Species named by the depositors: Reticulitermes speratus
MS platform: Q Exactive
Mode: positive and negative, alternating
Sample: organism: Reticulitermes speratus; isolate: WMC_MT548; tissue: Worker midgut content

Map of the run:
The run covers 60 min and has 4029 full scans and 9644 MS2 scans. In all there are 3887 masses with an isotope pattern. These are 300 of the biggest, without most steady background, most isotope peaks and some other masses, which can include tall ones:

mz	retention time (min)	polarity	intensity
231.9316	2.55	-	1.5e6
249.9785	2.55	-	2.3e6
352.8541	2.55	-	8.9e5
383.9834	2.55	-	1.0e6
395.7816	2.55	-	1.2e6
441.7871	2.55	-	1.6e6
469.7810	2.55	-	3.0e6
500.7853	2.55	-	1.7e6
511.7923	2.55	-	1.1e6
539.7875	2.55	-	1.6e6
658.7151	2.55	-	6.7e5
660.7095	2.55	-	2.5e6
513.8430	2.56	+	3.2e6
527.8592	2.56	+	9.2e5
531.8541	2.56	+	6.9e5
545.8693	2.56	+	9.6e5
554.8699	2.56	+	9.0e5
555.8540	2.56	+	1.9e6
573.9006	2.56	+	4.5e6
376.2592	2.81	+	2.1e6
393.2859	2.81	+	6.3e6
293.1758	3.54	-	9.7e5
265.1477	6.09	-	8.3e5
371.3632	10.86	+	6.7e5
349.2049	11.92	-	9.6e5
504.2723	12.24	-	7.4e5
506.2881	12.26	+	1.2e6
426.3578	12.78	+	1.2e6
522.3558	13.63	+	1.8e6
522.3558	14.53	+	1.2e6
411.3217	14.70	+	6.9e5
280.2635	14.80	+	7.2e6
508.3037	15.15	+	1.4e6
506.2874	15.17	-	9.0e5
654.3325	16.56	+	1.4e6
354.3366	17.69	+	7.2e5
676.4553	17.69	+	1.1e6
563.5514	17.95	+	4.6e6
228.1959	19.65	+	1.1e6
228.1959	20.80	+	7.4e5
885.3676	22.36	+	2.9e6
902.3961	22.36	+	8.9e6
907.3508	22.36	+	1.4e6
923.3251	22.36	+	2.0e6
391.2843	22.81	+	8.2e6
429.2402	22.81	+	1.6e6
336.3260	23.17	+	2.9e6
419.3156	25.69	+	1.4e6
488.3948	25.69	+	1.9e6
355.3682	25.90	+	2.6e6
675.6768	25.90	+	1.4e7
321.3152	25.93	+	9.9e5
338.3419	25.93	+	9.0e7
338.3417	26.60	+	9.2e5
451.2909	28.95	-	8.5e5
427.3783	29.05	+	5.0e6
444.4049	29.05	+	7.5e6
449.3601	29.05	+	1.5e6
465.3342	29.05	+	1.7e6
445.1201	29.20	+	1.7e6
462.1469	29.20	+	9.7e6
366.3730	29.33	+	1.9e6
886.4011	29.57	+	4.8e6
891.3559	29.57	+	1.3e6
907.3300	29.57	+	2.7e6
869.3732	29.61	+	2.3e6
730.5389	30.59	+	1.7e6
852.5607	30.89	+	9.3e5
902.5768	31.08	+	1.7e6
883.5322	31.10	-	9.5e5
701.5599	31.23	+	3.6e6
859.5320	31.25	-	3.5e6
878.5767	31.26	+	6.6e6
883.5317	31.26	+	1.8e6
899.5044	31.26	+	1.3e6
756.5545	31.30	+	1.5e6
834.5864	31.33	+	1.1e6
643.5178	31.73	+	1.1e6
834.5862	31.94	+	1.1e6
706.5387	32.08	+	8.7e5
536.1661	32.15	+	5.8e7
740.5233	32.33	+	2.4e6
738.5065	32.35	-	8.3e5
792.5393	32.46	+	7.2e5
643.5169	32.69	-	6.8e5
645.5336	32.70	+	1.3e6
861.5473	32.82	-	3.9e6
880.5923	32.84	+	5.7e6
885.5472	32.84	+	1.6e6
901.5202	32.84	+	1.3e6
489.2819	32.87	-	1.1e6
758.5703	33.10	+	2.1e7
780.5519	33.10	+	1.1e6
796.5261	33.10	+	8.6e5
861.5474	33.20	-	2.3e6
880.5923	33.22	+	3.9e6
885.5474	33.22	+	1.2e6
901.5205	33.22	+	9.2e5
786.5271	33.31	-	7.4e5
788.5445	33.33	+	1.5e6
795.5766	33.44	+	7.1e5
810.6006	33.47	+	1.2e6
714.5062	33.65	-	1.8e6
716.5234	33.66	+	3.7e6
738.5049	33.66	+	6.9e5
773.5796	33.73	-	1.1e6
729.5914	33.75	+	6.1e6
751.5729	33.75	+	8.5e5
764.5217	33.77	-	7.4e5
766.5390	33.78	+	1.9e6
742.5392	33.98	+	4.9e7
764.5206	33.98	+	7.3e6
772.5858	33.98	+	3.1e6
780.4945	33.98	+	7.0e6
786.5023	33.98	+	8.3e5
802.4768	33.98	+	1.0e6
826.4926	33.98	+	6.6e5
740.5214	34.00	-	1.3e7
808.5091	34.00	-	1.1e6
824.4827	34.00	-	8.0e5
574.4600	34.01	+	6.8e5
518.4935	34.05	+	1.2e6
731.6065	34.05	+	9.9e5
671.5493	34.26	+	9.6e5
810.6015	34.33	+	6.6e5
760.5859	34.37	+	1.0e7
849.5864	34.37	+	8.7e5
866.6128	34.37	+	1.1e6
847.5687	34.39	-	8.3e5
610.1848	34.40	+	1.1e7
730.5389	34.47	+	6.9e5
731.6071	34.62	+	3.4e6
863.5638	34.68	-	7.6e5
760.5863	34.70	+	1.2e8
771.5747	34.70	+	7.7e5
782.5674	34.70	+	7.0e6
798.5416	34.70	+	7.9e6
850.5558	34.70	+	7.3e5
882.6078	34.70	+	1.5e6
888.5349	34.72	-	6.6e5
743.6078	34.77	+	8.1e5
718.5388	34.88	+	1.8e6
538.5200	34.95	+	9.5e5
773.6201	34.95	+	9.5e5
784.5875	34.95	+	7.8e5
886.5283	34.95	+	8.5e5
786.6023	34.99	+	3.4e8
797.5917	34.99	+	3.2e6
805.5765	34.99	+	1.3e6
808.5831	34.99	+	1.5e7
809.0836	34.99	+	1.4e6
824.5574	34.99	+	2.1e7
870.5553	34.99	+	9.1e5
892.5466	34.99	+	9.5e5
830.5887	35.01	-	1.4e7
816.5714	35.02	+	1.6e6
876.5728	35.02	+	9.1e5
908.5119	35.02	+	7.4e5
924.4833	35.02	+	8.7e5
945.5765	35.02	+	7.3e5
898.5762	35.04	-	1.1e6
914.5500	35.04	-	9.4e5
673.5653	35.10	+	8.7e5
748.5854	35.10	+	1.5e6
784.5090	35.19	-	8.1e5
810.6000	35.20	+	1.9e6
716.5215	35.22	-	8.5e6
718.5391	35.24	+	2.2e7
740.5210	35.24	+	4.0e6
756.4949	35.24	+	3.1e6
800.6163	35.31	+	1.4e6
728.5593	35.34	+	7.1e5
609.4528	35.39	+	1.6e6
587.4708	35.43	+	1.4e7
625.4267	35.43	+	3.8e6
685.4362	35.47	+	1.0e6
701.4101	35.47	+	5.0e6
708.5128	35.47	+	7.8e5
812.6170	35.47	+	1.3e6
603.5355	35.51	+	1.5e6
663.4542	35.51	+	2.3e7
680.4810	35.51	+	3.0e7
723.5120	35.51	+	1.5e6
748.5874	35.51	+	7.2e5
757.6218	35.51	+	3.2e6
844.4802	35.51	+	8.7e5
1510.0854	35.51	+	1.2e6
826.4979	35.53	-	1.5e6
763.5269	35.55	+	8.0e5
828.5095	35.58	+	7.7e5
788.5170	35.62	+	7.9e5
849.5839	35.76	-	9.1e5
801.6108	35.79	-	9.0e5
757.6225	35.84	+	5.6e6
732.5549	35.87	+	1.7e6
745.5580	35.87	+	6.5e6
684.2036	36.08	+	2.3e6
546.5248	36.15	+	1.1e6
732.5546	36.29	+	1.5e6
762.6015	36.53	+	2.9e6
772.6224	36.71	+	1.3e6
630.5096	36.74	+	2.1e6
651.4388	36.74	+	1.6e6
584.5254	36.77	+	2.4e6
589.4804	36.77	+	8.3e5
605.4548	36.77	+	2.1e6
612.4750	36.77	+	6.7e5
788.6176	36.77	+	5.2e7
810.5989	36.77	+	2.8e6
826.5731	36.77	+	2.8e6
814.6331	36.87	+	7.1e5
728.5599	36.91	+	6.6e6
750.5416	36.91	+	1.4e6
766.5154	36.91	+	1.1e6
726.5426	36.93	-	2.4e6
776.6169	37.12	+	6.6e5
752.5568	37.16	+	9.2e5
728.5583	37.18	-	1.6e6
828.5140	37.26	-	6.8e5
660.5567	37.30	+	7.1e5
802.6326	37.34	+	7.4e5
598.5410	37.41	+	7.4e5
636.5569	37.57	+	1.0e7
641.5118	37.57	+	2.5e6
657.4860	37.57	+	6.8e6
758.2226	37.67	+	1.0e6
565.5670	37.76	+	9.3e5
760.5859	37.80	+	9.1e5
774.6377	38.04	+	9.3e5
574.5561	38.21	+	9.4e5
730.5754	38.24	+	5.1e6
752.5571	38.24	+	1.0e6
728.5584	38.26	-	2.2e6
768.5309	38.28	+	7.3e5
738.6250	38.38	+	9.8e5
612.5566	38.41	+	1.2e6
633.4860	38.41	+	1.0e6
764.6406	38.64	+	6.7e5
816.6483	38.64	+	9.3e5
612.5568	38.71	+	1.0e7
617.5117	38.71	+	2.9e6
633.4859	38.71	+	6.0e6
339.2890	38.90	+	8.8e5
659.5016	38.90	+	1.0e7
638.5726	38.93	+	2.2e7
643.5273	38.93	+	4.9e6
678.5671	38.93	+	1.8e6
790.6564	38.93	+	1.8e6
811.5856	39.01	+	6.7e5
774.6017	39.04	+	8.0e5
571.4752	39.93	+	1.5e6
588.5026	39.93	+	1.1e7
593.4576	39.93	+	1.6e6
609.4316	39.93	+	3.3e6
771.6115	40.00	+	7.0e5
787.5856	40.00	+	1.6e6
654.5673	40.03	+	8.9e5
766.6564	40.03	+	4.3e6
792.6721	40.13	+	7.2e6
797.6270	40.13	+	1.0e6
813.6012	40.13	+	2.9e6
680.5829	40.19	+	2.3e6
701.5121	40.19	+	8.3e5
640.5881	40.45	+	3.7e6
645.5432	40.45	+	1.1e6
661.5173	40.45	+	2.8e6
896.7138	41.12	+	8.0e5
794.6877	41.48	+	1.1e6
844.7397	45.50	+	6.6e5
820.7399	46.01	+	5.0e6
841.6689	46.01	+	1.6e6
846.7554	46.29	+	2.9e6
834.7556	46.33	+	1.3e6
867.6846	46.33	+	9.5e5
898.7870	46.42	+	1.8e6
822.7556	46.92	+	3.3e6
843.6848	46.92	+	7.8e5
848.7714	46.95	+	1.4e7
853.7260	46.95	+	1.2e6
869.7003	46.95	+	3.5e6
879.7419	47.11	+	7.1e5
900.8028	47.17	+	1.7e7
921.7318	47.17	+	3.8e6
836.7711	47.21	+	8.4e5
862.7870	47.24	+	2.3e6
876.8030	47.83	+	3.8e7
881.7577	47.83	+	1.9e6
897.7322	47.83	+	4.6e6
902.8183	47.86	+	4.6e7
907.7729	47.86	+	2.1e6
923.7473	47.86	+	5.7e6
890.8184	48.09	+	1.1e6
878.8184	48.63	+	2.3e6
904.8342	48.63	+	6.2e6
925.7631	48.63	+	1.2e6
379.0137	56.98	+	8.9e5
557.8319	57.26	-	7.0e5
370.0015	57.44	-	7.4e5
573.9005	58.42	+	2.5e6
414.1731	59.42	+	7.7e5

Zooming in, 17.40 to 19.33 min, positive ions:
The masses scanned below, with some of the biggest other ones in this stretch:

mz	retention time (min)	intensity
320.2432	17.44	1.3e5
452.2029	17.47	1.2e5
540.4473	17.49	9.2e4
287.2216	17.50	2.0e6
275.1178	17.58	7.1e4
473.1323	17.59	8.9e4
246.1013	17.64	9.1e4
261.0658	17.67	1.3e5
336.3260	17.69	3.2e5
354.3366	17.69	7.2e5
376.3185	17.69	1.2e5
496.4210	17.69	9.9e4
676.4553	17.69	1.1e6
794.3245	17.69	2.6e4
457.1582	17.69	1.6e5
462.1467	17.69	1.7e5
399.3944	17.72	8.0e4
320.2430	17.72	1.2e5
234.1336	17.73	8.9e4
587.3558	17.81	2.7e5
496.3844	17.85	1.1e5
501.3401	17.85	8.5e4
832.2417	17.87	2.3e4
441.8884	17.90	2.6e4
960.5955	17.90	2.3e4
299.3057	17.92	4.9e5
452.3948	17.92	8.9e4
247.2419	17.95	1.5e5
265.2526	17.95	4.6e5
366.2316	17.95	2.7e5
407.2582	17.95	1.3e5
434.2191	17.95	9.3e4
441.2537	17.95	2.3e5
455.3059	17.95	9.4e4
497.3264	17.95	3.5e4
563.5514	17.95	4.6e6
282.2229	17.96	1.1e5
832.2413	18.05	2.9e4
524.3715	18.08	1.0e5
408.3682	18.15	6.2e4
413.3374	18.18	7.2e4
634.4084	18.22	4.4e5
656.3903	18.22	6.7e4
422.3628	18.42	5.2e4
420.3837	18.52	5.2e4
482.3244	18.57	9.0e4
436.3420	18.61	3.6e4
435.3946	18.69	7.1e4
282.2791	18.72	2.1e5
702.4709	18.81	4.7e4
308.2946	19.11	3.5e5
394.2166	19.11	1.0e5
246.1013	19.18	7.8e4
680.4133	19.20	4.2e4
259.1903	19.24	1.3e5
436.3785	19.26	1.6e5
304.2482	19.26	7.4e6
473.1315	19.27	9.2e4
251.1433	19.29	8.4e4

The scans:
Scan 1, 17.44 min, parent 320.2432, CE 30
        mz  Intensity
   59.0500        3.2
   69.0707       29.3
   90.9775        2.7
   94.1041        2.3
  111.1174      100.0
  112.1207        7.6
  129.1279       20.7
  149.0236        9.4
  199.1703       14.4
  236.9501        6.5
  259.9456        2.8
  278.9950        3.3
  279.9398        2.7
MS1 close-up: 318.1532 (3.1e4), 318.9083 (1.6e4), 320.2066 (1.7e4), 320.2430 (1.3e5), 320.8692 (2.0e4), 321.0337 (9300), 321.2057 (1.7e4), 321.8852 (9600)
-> Ion C16H34NO5+, likely [M+NH4]+ of C16H30O5; structure open. Estimated probability 0.96.
Peak formulas, by exact mass:
m/z 69.0707 C5H9+
m/z 111.1174 C8H15+
m/z 129.1279 C8H17O+
m/z 199.1703 C12H23O2+

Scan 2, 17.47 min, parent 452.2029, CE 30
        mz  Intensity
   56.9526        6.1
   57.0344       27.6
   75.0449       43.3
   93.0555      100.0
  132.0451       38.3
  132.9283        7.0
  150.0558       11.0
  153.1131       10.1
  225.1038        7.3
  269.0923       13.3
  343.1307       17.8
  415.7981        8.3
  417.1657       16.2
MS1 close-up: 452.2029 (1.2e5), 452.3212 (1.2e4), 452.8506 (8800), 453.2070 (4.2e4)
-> Ion C21H30N3O8+, likely [M+NH4]+ of C21H26N2O8; structure open. Estimated probability 0.94.
Peak formulas, by exact mass:
m/z 57.0344 C3H5O+
m/z 75.0449 C3H7O2+
m/z 93.0555 C3H9O3+
m/z 132.0451 C8H6NO+
m/z 150.0558 C8H8NO2+
m/z 225.1038 C14H13N2O+
m/z 343.1307 C18H19N2O5+
m/z 417.1657 C21H25N2O7+ (loss of H2O + NH3)
Candidates for C21H26N2O8 [M+NH4]+, with the chance of each:
O=C(Nc1ccc(Cc2ccc(NC(=O)OCC(O)CO)cc2)cc1)OCC(O)CO (in silico): 0.21
O=C(Nc1ccc(Cc2ccc(NC(=O)OC(CO)CO)cc2)cc1)OC(CO)CO: 0.06
not listed: 0.73

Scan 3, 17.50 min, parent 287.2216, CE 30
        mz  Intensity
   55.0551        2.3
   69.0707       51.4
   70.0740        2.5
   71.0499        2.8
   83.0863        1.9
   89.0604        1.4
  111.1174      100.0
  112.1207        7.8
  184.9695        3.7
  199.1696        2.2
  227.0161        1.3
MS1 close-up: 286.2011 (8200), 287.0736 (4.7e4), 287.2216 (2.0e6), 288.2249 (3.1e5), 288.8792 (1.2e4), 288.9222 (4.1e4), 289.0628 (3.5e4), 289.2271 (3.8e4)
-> [M+H]+ of 2,2,4-Trimethyl-1,3-pentadienol diisobutyrate (C16H30O4); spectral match. CC(C)C(=O)OCC(C)(C)C(OC(=O)C(C)C)C(C)C.
Peak formulas, by exact mass:
m/z 55.0551 C4H7+
m/z 69.0707 C5H9+
m/z 71.0499 C4H7O+ from *C(=O)C(C)C
m/z 111.1174 C8H15+

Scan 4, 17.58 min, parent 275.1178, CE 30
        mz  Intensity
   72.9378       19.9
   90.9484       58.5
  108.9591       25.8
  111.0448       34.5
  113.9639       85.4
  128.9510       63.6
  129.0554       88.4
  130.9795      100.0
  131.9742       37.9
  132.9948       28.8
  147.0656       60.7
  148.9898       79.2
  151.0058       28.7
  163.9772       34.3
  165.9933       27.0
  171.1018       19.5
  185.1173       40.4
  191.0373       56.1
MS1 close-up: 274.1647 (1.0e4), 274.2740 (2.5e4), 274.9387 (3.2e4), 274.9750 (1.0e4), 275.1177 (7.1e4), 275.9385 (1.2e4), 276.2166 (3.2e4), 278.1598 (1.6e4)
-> Reads as iron adduct ion (FeC11H25NO3+). Estimated probability 0.91.

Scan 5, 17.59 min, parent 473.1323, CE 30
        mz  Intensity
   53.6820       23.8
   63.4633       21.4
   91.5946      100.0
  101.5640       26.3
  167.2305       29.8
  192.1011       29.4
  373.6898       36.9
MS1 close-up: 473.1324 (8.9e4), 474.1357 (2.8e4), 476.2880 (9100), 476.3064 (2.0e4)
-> Composition C21H26KN2O8+; not identified further. This ion alone may not settle the call. Much of the strong signal is not assigned to this ion.

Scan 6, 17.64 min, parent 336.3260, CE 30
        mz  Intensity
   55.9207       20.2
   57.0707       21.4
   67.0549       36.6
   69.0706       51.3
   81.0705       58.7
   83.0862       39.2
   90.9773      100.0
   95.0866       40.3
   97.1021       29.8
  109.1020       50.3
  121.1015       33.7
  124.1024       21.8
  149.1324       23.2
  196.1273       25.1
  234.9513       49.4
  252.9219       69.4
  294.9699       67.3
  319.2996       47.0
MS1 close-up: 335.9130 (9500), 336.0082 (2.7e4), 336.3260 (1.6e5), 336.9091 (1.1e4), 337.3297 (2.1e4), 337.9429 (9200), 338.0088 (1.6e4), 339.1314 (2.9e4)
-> Best ion formula, uncertain: C22H42NO+. Estimated probability 0.74.
Peak formulas, by exact mass:
m/z 57.0707 C4H9+
m/z 67.0549 C5H7+
m/z 69.0706 C5H9+
m/z 81.0705 C6H9+
m/z 83.0862 C6H11+
m/z 95.0866 C7H11+
m/z 97.1021 C7H13+
m/z 109.1020 C8H13+
m/z 121.1015 C9H13+
m/z 149.1324 C11H17+
m/z 319.2996 C22H39O+ (loss of NH3)

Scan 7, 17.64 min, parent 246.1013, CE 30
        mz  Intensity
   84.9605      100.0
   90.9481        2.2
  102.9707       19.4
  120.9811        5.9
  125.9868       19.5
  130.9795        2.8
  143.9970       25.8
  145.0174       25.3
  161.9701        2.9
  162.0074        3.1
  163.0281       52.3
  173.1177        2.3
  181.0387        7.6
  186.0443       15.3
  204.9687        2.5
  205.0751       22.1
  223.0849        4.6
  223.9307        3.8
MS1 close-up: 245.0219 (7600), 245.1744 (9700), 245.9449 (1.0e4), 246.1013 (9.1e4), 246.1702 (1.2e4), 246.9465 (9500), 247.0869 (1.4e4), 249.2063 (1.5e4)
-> Reads as calcium adduct ion (CaC9H20NO4+). Estimated probability 0.85.

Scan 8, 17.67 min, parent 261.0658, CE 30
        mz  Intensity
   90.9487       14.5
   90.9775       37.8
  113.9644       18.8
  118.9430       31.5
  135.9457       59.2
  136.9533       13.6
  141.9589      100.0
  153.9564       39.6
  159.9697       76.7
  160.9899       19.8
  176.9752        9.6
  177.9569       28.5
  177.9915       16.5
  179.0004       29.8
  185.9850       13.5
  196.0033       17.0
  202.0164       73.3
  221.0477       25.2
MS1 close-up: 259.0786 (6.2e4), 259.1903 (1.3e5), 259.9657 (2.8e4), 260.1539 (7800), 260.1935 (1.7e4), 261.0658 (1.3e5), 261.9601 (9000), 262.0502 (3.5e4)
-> Reads as iron adduct ion (FeC9H19NO4+). Estimated probability 0.83.

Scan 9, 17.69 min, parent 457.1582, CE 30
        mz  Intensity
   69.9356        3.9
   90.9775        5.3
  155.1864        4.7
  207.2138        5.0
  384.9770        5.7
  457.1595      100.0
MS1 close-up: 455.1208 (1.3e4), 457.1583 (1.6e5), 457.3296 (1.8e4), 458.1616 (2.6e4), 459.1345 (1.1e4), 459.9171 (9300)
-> Composition C21H26N2NaO8+; not identified further. This ion alone may not settle the call.

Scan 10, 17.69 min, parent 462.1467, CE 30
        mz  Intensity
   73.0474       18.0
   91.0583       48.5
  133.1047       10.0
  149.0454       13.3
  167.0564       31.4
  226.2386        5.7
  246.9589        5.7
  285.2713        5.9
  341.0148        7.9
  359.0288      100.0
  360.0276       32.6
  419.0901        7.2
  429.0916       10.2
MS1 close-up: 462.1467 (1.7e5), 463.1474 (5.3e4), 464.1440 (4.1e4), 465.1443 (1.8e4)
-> Likely siloxane background ion. Estimated probability 0.95.

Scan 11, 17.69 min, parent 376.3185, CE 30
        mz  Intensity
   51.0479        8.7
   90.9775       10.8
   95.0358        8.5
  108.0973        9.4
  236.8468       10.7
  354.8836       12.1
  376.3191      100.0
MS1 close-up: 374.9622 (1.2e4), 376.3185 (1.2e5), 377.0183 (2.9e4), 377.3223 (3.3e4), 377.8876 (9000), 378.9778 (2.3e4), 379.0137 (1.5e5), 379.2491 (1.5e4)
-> Composition C22H43NNaO2+; not identified further. This ion alone may not settle the call.

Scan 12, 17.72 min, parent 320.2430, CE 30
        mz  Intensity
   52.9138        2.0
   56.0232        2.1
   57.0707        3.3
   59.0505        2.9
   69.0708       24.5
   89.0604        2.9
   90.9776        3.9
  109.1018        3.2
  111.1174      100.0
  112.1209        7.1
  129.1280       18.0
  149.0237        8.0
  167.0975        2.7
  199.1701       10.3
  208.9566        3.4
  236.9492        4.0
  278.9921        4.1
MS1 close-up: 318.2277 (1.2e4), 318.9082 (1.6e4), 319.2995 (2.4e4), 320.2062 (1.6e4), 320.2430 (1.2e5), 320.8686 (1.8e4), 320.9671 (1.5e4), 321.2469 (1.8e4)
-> Ion C16H34NO5+, likely [M+NH4]+ of C16H30O5; structure open. Estimated probability 0.95.
Peak formulas, by exact mass:
m/z 69.0708 C5H9+
m/z 111.1174 C8H15+
m/z 129.1280 C8H17O+
m/z 199.1701 C12H23O2+

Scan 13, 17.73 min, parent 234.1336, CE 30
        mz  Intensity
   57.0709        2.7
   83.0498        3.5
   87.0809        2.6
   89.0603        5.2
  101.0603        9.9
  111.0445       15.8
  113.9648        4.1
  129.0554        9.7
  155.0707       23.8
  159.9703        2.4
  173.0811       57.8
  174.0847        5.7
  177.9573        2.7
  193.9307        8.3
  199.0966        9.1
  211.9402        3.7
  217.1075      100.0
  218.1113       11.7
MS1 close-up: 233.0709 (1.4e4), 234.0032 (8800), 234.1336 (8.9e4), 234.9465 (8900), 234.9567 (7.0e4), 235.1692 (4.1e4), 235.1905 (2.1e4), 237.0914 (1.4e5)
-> Composition C10H20NO5+; not identified further. Estimated probability 1.00.
Peak formulas, by exact mass:
m/z 89.0603 C4H9O2+
m/z 101.0603 C5H9O2+
m/z 111.0445 C6H7O2+
m/z 129.0554 C6H9O3+
m/z 155.0707 C8H11O3+
m/z 173.0811 C8H13O4+ (loss of C2H7NO)
m/z 199.0966 C10H15O4+ (loss of H2O + NH3)
m/z 217.1075 C10H17O5+ (loss of NH3)

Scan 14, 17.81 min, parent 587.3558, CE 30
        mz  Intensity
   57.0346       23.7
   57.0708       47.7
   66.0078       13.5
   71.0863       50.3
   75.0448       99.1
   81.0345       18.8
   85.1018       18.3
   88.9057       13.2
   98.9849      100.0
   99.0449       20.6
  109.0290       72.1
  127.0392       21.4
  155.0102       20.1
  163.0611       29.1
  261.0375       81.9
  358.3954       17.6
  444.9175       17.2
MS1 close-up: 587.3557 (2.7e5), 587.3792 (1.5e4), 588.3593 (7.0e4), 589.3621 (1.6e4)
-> Ion C27H56O11P+, likely [M+H]+ of C27H55O11P; structure open. Estimated probability 0.98.
Peak formulas, by exact mass:
m/z 57.0346 C3H5O+
m/z 57.0708 C4H9+
m/z 71.0863 C5H11+
m/z 75.0448 C3H7O2+
m/z 81.0345 C5H5O+
m/z 85.1018 C6H13+
m/z 98.9849 H4O4P+
m/z 99.0449 C5H7O2+
m/z 109.0290 C6H5O2+
m/z 127.0392 C6H7O3+
m/z 155.0102 C3H8O5P+
m/z 163.0611 C6H11O5+
m/z 261.0375 C6H14O9P+

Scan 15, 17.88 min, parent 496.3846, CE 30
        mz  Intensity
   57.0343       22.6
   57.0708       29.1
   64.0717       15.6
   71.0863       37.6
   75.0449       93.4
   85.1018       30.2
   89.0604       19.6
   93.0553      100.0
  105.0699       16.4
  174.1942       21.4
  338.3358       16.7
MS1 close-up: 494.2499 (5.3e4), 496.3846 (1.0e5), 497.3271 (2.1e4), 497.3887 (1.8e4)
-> Formula: undetermined. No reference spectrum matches.

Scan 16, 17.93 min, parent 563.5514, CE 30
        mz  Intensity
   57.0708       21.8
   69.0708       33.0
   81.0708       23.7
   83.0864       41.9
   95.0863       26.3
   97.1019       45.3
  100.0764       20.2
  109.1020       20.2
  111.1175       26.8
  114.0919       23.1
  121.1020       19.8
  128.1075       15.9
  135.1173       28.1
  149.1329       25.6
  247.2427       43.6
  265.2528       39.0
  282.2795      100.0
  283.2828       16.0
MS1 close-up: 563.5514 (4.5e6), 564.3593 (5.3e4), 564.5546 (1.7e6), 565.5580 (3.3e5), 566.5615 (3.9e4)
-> Composition C36H71N2O2+; not identified further. Estimated probability 1.00.
Peak formulas, by exact mass:
m/z 57.0708 C4H9+
m/z 69.0708 C5H9+
m/z 81.0708 C6H9+
m/z 83.0864 C6H11+
m/z 95.0863 C7H11+
m/z 97.1019 C7H13+
m/z 100.0764 C5H10NO+
m/z 109.1020 C8H13+
m/z 111.1175 C8H15+
m/z 114.0919 C6H12NO+
m/z 121.1020 C9H13+
m/z 128.1075 C7H14NO+
m/z 135.1173 C10H15+
m/z 149.1329 C11H17+
m/z 247.2427 C18H31+
m/z 265.2528 C18H33O+
m/z 282.2795 C18H36NO+

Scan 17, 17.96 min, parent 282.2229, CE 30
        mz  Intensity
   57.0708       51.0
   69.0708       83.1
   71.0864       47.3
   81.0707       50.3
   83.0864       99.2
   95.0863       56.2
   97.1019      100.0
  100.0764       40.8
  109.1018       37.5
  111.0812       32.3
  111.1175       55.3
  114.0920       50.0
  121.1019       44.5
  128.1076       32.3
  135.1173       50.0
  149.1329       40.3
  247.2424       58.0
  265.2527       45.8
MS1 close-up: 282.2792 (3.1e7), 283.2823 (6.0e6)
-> Formula: undetermined. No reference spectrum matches. The spectrum may be mixed.

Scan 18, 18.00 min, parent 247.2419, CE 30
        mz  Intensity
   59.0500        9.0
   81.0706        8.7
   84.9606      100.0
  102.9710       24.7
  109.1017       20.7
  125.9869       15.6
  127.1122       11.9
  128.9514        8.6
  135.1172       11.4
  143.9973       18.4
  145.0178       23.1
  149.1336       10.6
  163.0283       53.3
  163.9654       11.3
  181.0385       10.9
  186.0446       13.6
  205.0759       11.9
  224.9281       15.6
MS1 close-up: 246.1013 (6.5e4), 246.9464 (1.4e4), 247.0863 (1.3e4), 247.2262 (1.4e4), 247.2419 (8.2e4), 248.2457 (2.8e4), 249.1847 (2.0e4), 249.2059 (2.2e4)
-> Comes out with scan 16, which has this ion among its fragments, so it may be a piece formed before the scan. Going by this scan only: Formula: undetermined. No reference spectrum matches.

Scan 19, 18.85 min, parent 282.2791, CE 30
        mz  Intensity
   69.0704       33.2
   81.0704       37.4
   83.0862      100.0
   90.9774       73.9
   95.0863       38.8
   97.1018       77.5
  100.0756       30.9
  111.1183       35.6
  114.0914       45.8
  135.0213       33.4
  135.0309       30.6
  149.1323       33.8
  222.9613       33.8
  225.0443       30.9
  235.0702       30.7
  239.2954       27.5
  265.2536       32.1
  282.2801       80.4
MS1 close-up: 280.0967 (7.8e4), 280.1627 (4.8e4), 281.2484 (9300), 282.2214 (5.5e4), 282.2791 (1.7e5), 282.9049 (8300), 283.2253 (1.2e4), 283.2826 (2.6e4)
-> Composition C18H36NO+; not identified further. Estimated probability 0.98.
Peak formulas, by exact mass:
m/z 69.0704 C5H9+
m/z 81.0704 C6H9+
m/z 83.0862 C6H11+
m/z 95.0863 C7H11+
m/z 97.1018 C7H13+
m/z 100.0756 C5H10NO+
m/z 114.0914 C6H12NO+
m/z 149.1323 C11H17+
m/z 265.2536 C18H33O+ (loss of NH3)
m/z 282.2801 precursor

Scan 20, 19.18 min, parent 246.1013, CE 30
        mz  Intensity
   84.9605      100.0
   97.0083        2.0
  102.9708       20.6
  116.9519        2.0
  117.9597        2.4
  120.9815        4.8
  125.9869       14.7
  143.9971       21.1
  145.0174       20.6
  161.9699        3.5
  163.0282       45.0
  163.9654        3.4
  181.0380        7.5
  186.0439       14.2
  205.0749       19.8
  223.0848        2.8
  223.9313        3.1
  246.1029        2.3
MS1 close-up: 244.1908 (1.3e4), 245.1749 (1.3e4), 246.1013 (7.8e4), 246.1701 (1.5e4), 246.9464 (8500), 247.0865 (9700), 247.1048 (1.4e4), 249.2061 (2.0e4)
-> Reads as calcium adduct ion (CaC9H20NO4+). Estimated probability 0.85.

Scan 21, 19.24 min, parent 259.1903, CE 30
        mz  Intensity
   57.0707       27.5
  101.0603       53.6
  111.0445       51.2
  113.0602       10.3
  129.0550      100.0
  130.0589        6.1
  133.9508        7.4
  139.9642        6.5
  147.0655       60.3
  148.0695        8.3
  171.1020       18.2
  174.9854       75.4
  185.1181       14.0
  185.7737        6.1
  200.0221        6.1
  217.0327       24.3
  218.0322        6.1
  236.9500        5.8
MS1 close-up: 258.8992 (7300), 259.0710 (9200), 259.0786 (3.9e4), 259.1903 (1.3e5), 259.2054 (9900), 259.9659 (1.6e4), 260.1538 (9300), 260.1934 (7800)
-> Tentatively dibutyladipate, CCCCOC(=O)CCCCC(=O)OCCCC (C14H26O4, [M+H]+). Estimated probability 0.54.
Peak formulas, by exact mass:
m/z 57.0707 C4H9+
m/z 101.0603 C5H9O2+
m/z 111.0445 C6H7O2+
m/z 113.0602 C6H9O2+
m/z 129.0550 C6H9O3+
m/z 147.0655 C6H11O4+
m/z 171.1020 C9H15O3+ (loss of C5H12O)
m/z 185.1181 C10H17O3+ (loss of C4H10O)
Candidates for C14H26O4 [M+H]+, with the chance of each:
dibutyladipate, CCCCOC(=O)CCCCC(=O)OCCCC: 0.54
Diisobutyl adipate, CC(C)COC(=O)CCCCC(=O)OCC(C)C: 0.19
not listed: 0.27

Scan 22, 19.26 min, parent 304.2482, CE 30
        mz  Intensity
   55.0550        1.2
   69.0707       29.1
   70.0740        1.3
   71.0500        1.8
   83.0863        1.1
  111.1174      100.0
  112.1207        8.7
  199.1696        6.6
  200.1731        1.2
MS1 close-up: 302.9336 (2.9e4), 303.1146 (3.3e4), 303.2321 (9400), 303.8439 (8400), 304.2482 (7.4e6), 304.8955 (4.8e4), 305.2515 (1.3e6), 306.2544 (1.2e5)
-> Likely 2,2,4-Trimethyl-1,3-pentadienol diisobutyrate, CC(C)C(=O)OCC(C)(C)C(OC(=O)C(C)C)C(C)C (C16H30O4, [M+NH4]+). Estimated probability 0.87. Likely class: Carboxylic acids and derivatives.
Peak formulas, by exact mass:
m/z 69.0707 C5H9+
m/z 111.1174 C8H15+
m/z 199.1696 C12H23O2+
Candidates for C16H30O4 [M+NH4]+, with the chance of each:
2,2,4-Trimethyl-1,3-pentadienol diisobutyrate, CC(C)C(=O)OCC(C)(C)C(OC(=O)C(C)C)C(C)C: 0.87
(3-butanoyloxy-2,2,4-trimethylpentyl) butanoate, CCCC(=O)OCC(C)(C)C(OC(=O)CCC)C(C)C: 0.04
not listed: 0.09

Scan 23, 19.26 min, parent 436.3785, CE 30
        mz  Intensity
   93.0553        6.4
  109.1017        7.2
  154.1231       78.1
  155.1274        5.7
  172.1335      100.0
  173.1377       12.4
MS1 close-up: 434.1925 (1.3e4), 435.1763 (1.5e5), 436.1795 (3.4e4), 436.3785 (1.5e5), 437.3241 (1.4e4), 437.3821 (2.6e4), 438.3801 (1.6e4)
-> Ion C27H50NO3+, likely [M+H]+ of C27H49NO3; structure open. Estimated probability 0.78.
Peak formulas, by exact mass:
m/z 93.0553 C3H9O3+
m/z 109.1017 C8H13+
m/z 154.1231 C9H16NO+
m/z 172.1335 C9H18NO2+

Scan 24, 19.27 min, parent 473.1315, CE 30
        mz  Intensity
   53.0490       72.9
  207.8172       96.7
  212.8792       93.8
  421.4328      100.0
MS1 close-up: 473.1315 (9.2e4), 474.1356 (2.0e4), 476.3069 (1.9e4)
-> Composition C21H26KN2O8+; not identified further. This ion alone may not settle the call. Much of the strong signal is not assigned to this ion.

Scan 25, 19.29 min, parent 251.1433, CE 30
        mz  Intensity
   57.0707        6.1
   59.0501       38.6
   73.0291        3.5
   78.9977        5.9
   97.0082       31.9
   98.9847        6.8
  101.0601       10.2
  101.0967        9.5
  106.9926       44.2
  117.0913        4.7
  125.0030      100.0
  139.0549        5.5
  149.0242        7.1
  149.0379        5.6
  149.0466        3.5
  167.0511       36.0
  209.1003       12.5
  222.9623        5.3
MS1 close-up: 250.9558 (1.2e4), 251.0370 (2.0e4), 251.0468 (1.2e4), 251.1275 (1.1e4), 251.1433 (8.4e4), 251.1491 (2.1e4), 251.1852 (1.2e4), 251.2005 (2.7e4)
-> Formula: undetermined. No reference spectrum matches. The spectrum may be mixed.

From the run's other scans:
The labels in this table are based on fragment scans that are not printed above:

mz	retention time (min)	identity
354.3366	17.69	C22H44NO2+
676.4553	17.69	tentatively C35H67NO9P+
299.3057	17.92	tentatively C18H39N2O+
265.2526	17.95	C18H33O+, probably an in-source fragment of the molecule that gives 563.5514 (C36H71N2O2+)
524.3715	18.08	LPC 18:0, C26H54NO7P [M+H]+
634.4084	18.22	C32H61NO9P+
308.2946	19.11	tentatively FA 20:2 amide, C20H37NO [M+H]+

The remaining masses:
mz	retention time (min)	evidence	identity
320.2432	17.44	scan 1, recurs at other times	probably C16H30O5 [M+NH4]+ (perhaps background, or a peak's tail)
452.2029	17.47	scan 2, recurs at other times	probably C21H26N2O8 [M+NH4]+ (perhaps background, or a peak's tail)
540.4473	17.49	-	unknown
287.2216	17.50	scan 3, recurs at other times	putatively 2,2,4-Trimethyl-1,3-pentadienol diisobutyrate, C16H30O4 [M+H]+, usually a lab contaminant (perhaps background, or a peak's tail)
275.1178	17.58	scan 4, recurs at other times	probably an iron adduct ion (perhaps background, or a peak's tail)
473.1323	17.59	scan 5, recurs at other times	probably C21H26KN2O8+ (the spectrum may be mixed) (perhaps background, or a peak's tail)
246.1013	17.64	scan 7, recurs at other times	probably a calcium adduct ion (perhaps background, or a peak's tail)
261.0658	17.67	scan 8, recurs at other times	probably an iron adduct ion (perhaps background, or a peak's tail)
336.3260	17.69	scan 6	tentatively C22H42NO+
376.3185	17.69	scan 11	probably C22H43NNaO2+
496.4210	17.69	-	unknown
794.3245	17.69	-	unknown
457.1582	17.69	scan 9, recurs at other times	probably C21H26N2NaO8+ (perhaps background, or a peak's tail)
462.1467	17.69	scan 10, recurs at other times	probably a siloxane background ion (perhaps background, or a peak's tail)
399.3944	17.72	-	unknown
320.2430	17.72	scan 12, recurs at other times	probably C16H30O5 [M+NH4]+ (perhaps background, or a peak's tail)
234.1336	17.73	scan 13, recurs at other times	C10H20NO5+ (perhaps background, or a peak's tail)
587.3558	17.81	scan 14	probably C27H55O11P [M+H]+
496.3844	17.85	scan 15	unknown
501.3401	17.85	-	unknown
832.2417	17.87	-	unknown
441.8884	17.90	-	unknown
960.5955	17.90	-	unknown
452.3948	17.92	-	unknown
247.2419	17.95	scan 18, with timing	probably an in-source fragment of the molecule that gives 563.5514 (C36H71N2O2+)
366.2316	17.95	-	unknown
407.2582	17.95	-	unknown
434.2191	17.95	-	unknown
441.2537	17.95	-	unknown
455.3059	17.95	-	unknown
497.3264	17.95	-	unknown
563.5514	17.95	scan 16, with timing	probably [2M+H]+ of the molecule that gives 299.3057 (tentatively C18H35NO)
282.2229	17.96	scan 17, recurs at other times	unknown (perhaps background, or a peak's tail)
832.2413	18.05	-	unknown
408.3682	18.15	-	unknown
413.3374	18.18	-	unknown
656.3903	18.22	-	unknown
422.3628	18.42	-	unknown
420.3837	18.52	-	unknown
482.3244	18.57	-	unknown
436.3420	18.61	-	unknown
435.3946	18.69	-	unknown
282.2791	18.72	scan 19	C18H36NO+
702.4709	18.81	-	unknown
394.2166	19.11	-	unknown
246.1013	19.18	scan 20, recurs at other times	probably a calcium adduct ion (perhaps background, or a peak's tail)
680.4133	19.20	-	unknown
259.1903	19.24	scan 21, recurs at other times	tentatively dibutyladipate, C14H26O4 [M+H]+, usually a lab contaminant (perhaps background, or a peak's tail)
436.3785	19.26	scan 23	probably C27H49NO3 [M+H]+
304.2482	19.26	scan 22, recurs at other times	likely 2,2,4-Trimethyl-1,3-pentadienol diisobutyrate, C16H30O4 [M+NH4]+, usually a lab contaminant (perhaps background, or a peak's tail)
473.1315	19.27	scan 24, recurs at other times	probably C21H26KN2O8+ (the spectrum may be mixed) (perhaps background, or a peak's tail)
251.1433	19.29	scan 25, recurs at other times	unknown (perhaps background, or a peak's tail)

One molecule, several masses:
- At 17.92 min, 2 masses probably come from one molecule, C18H35NO: 299.3057 [M+NH4]+ and 563.5514 [2M+H]+.